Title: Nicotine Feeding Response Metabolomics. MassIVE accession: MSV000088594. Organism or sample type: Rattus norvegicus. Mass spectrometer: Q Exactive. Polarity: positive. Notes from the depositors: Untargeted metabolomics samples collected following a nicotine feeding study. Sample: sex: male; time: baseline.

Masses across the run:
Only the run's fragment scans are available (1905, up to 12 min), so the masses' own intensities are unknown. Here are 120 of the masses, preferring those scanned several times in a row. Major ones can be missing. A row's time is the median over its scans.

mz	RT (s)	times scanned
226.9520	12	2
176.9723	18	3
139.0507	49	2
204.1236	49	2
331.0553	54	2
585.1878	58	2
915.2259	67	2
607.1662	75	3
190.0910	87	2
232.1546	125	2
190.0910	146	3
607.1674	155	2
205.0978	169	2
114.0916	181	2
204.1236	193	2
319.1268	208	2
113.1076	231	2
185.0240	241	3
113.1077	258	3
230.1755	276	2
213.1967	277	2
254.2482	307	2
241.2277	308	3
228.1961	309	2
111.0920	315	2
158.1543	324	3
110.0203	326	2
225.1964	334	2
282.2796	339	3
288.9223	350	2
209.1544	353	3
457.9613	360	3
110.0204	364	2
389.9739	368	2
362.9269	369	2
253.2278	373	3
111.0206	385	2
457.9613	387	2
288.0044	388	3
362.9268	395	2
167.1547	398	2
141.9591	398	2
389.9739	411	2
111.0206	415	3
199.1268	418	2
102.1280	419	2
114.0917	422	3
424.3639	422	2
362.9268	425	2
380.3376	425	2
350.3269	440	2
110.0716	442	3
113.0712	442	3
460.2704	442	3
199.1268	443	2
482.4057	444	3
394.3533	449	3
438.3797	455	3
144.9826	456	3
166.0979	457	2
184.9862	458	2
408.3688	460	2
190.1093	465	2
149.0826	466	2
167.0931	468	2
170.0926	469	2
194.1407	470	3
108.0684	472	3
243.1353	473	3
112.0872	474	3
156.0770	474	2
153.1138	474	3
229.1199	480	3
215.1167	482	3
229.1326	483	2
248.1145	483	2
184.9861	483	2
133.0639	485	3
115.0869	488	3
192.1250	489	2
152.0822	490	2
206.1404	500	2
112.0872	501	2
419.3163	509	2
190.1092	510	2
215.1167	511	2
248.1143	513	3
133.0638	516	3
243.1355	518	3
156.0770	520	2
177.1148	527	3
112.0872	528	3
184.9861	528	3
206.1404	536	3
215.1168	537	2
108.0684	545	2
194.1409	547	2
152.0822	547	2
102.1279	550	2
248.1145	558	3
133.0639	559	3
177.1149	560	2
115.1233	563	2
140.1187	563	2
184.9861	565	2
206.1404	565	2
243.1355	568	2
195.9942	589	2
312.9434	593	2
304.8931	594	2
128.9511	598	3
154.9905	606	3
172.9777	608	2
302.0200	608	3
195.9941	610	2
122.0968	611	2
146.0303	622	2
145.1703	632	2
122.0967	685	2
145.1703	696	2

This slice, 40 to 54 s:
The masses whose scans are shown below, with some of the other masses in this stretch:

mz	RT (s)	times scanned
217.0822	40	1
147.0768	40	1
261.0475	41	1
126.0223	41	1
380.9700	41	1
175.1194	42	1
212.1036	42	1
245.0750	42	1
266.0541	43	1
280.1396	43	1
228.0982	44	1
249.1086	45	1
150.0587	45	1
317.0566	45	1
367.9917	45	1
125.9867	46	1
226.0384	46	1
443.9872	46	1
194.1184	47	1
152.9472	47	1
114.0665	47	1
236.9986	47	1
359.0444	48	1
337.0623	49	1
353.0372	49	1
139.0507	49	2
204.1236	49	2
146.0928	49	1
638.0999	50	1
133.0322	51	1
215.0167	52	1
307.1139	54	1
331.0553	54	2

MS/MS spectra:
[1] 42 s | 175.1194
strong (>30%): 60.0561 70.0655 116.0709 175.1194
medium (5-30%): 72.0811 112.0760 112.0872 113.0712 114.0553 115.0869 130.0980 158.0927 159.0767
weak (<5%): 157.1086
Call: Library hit: Arginine; C6H14N4O2; [M+H]+; N=C(N)NCCCC(N)C(=O)O. Stereochemistry is not determined.
Assigned peaks:
- 70.0655 C4H8N+
- 72.0811 C4H10N+
- 112.0872 C5H10N3+ loss of CH5NO2
- 113.0712 C5H9N2O+ loss of CH6N2O
- 115.0869 C5H11N2O+ loss of CH4N2O
- 116.0709 C5H10NO2+ (piece *CCCC(N)C(=O)O)
- 130.0980 C5H12N3O+ loss of CH3NO
- 157.1086 C6H13N4O+ loss of H2O
- 158.0927 C6H12N3O2+ loss of NH3
- 175.1194 C6H15N4O2+ precursor

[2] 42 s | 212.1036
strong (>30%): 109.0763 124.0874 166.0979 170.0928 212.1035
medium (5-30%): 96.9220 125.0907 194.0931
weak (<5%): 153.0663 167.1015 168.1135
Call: Formula C9H13N3O3, ion [M+H]+. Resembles N-Acetyl-3-methylhistidine (CC(=O)NC(Cc1cncn1C)C(=O)O) but not peak for peak; possibly an isomer.
Assigned peaks:
- 109.0763 C6H9N2+
- 124.0874 C6H10N3+ loss of C3H4O3
- 153.0663 C7H9N2O2+ loss of C2H5NO
- 166.0979 C8H12N3O+ loss of CH2O2
- 168.1135 C8H14N3O+ loss of CO2
- 170.0928 C7H12N3O2+ loss of C2H2O
- 194.0931 C9H12N3O2+ loss of H2O
- 212.1035 C9H14N3O3+ precursor

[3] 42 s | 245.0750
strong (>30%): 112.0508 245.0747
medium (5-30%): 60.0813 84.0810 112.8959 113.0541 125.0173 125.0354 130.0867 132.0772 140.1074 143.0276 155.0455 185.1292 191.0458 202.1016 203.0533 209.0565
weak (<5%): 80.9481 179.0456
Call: Ion formula C7H14N2NaO6+; adduct and structure open. Another ion of the same compound would help confirm this.

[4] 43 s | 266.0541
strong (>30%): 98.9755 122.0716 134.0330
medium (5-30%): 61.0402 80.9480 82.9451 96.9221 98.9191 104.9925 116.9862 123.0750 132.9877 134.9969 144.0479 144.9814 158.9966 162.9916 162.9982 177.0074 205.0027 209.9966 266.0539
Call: Tentative composition C9H13KN3O4+. Another ion of the same compound would help confirm this. (p = 0.69).
Assigned peaks:
- 116.9862 C4H2KN2+
- 122.0716 C6H8N3+
- 158.9966 C6H4KN2O+
- 162.9916 C5H4KN2O2+
- 177.0074 C6H6KN2O2+ loss of C3H7NO2
- 266.0539 C9H13KN3O4+ precursor

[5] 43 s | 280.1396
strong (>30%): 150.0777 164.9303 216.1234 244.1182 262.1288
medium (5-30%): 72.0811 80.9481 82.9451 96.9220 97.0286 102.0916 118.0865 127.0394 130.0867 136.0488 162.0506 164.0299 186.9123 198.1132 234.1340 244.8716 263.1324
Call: Likely formula C11H21NO7 ([M+H]+, ion C11H22NO7+). (p = 0.98). Likely class: Carboxylic acids and derivatives.
Assigned peaks:
- 72.0811 C4H10N+
- 97.0286 C5H5O2+
- 102.0916 C5H12NO+
- 118.0865 C5H12NO2+
- 127.0394 C6H7O3+
- 130.0867 C6H12NO2+
- 198.1132 C10H16NO3+
- 216.1234 C10H18NO4+ loss of CH2O2 + H2O
- 234.1340 C10H20NO5+ loss of CH2O2
- 244.1182 C11H18NO5+ loss of 2 H2O
- 262.1288 C11H20NO6+ loss of H2O

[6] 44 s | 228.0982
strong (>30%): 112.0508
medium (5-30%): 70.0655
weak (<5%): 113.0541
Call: [M+H]+ of C9H13N3O4; a weak lead is Deoxycytidine, N=c1ccn(C2CC(O)C(CO)O2)c(O)n1 or something close to it. A better scan would help confirm this. (p = 0.54).
Assigned peaks:
- 70.0655 C4H8N+
- 112.0508 C4H6N3O+
Possible structures for C9H13N3O4 [M+H]+ (probability):
- 33% Deoxycytidine, N=c1ccn(C2CC(O)C(CO)O2)c(O)n1
- 67% other

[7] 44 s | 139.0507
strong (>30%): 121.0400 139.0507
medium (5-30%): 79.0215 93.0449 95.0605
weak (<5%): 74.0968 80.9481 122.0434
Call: C6H6N2O2, seen as [M+H]+. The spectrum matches Urocanic acid, C(=O)(O)C=Cc1c[nH]cn1 (MSI level 2). A positional isomer or stereoisomer could give the same spectrum.
Assigned peaks:
- 93.0449 C5H5N2+ loss of CH2O2
- 95.0605 C5H7N2+ loss of CO2
- 121.0400 C6H5N2O+ loss of H2O
- 139.0507 C6H7N2O2+ precursor

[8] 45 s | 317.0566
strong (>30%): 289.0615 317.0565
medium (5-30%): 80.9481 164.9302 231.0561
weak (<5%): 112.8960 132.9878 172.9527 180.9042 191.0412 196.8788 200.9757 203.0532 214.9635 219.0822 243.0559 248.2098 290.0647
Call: Losses from the precursor: CO to 289.0615, C3H2O3 to 231.0561.

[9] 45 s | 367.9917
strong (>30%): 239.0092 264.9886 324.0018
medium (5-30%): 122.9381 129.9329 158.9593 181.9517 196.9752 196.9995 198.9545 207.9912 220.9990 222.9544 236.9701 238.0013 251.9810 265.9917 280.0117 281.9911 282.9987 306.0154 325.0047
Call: Likely metal adduct ion. (p = 0.78)

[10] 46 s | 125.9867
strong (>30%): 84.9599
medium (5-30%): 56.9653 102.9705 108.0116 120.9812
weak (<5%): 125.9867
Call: Likely calcium adduct ion: CaC3H4NO2+. (p = 0.65)

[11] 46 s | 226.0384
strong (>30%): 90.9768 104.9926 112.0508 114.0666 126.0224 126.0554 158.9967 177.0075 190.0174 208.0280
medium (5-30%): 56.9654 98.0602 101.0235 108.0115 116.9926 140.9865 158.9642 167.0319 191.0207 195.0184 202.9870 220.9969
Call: Tentatively succinoyltaurine, O=C(O)CCC(=O)NCCS(=O)(=O)O (C6H11NO6S, [M+H]+). (p = 0.61).
Assigned peaks:
- 98.0602 C5H8NO+
- 101.0235 C4H5O3+
- 108.0115 C2H6NO2S+
- 126.0224 C2H8NO3S+
- 126.0554 C6H8NO2+
- 140.9865 C2H5O5S+ loss of C4H7NO
- 158.9967 C2H7O6S+ loss of C4H5N
- 190.0174 C6H8NO4S+ loss of 2 H2O
- 208.0280 C6H10NO5S+ loss of H2O
Possible structures for C6H11NO6S [M+H]+ (probability):
- 61% succinoyltaurine, O=C(O)CCC(=O)NCCS(=O)(=O)O
- 39% other

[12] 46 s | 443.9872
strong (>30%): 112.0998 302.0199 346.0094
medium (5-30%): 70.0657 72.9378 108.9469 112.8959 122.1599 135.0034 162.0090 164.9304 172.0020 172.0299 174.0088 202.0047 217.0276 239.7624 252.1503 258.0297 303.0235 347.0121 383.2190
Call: Losses from the precursor: H3PO4 to 346.0094. Fragments with one fitting formula: 70.0657 C4H8N+. Often a marker: 70.0657 (proline immonium); isomers are possible.

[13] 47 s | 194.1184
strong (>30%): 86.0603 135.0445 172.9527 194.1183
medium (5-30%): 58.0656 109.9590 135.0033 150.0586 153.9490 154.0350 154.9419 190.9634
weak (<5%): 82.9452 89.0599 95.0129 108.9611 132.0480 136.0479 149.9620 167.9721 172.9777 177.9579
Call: Ion formula C11H16NO2+; adduct and structure open. A better scan would help confirm this.

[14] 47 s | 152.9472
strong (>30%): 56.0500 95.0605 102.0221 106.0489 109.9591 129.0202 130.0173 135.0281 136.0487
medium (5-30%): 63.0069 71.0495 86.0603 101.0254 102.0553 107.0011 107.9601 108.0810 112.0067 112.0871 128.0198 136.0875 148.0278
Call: No annotation.

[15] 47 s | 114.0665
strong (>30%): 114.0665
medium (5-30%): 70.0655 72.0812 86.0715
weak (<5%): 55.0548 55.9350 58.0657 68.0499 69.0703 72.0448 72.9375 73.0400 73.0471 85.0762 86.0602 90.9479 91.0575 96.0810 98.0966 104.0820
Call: Tentative composition C4H8N3O+.

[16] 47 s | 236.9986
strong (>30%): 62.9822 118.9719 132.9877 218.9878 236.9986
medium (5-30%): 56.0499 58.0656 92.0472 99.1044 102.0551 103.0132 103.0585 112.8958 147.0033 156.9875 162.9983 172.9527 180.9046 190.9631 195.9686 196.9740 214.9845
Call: Likely inorganic or metal-containing ion. (p = 0.80)

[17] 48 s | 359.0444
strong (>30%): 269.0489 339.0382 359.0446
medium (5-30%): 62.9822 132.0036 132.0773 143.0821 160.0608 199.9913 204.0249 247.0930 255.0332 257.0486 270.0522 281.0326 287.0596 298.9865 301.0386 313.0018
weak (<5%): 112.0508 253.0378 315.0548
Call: Losses from the precursor: HF to 339.0382, C2H6O to 313.0018. Fragments with one fitting formula: 143.0821 C6H11N2O2+, 112.0508 C4H6N3O+.

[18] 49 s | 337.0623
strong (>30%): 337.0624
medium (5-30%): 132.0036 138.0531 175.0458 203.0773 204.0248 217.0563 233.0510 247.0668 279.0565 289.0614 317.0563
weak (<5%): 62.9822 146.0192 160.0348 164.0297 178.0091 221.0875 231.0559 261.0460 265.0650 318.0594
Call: Losses from the precursor: HF to 317.0563.

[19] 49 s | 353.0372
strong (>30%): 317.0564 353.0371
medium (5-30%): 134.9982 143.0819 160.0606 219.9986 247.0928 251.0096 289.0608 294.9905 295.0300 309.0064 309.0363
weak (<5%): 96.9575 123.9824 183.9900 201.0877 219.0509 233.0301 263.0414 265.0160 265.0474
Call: Fragments with one fitting formula: 160.0606 C6H10NO4+, 143.0819 C6H11N2O2+.

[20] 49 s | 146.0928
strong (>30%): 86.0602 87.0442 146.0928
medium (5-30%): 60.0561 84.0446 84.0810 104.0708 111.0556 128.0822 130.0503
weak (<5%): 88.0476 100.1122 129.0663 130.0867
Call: Tentatively 4-guanidinobutanoic acid, NC(N)=NCCCC(=O)O (C5H11N3O2, [M+H]+). (p = 0.57).
Assigned peaks:
- 84.0446 C4H6NO+ loss of CH6N2O
- 86.0602 C4H8NO+ loss of CH4N2O
- 87.0442 C4H7O2+ loss of CH5N3
- 104.0708 C4H10NO2+ loss of CH2N2
- 111.0556 C5H7N2O+ loss of H2O + NH3
- 128.0822 C5H10N3O+ loss of H2O
- 129.0663 C5H9N2O2+ loss of NH3
- 146.0928 C5H12N3O2+ precursor
Possible structures for C5H11N3O2 [M+H]+ (probability):
- 57% 4-guanidinobutanoic acid, NC(N)=NCCCC(=O)O
- 7% 4-(hydrazinylmethylideneamino)butanoic acid, NN=CNCCCC(=O)O
- 36% other

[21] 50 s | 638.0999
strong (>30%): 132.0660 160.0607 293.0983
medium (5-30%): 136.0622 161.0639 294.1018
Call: Fragments with one fitting formula: 160.0607 C6H10NO4+, 136.0622 C5H6N5+, 132.0660 C5H10NO3+.

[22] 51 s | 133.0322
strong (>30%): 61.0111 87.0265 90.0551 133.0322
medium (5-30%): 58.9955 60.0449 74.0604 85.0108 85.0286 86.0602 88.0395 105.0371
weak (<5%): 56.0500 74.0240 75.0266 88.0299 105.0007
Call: Tentatively 3-methylsulfanyloxolan-2-one, CSC1CCOC1=O (C5H8O2S, [M+H]+). (p = 0.55).
Assigned peaks:
- 58.9955 C2H3S+ loss of C3H6O2
- 61.0111 C2H5S+ loss of C3H4O2
- 75.0266 C3H7S+ loss of C2H2O2
- 85.0108 C4H5S+ loss of CH4O2
- 85.0286 C4H5O2+ loss of CH4S
- 87.0265 C4H7S+ loss of CH2O2
- 105.0007 C3H5O2S+ loss of C2H4
- 105.0371 C4H9OS+ loss of CO
- 133.0322 C5H9O2S+ precursor
Possible structures for C5H8O2S [M+H]+ (probability):
- 55% 3-methylsulfanyloxolan-2-one, CSC1CCOC1=O
- 45% other

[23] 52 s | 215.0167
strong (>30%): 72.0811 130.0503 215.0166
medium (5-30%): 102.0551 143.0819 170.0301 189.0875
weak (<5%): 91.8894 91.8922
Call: Tentative composition C6H8NaO7+. A better scan would help confirm this. Much of the strong signal is not assigned to this ion.

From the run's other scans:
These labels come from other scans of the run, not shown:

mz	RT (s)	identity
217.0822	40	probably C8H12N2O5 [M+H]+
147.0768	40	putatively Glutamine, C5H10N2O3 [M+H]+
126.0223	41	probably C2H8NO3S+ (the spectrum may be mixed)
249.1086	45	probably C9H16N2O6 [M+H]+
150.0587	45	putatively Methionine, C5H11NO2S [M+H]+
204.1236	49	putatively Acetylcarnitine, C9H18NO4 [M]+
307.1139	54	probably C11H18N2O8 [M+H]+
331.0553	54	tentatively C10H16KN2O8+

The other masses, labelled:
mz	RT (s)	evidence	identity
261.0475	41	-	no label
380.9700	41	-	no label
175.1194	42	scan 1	putatively Arginine, C6H14N4O2 [M+H]+
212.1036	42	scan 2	tentatively N-Acetyl-3-methylhistidine or an isomer, C9H13N3O3 [M+H]+
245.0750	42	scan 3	probably C7H14N2NaO6+
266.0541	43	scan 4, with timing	probably [M+K]+ of the molecule that gives 228.0982 (tentatively Deoxycytidine or an isomer)
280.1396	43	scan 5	probably C11H21NO7 [M+H]+
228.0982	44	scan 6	tentatively Deoxycytidine or an isomer, C9H13N3O4 [M+H]+
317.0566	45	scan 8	no label
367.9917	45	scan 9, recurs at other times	probably a metal adduct ion (perhaps background, or a peak's tail)
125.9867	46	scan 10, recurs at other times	probably a calcium adduct ion (perhaps background, or a peak's tail)
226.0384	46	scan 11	tentatively succinoyltaurine, C6H11NO6S [M+H]+
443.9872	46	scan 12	no label
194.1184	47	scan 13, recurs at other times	probably C11H16NO2+ (perhaps background, or a peak's tail)
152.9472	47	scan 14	no label
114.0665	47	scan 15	tentatively C4H8N3O+
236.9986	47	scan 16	probably an inorganic or metal-containing ion
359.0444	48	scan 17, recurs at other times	no label (perhaps background, or a peak's tail)
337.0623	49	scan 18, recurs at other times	no label (perhaps background, or a peak's tail)
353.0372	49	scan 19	no label
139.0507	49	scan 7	putatively Urocanic acid, C6H6N2O2 [M+H]+
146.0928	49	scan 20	tentatively 4-guanidinobutanoic acid, C5H11N3O2 [M+H]+
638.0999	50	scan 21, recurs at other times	no label (perhaps background, or a peak's tail)
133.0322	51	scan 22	tentatively 3-methylsulfanyloxolan-2-one, C5H8O2S [M+H]+
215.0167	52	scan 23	tentatively C6H8NaO7+ (the spectrum may be mixed)

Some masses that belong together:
- At 44 s, 2 masses probably come from one molecule, tentatively Deoxycytidine or an isomer (C9H13N3O4): 228.0982 [M+H]+ and 266.0541 [M+K]+.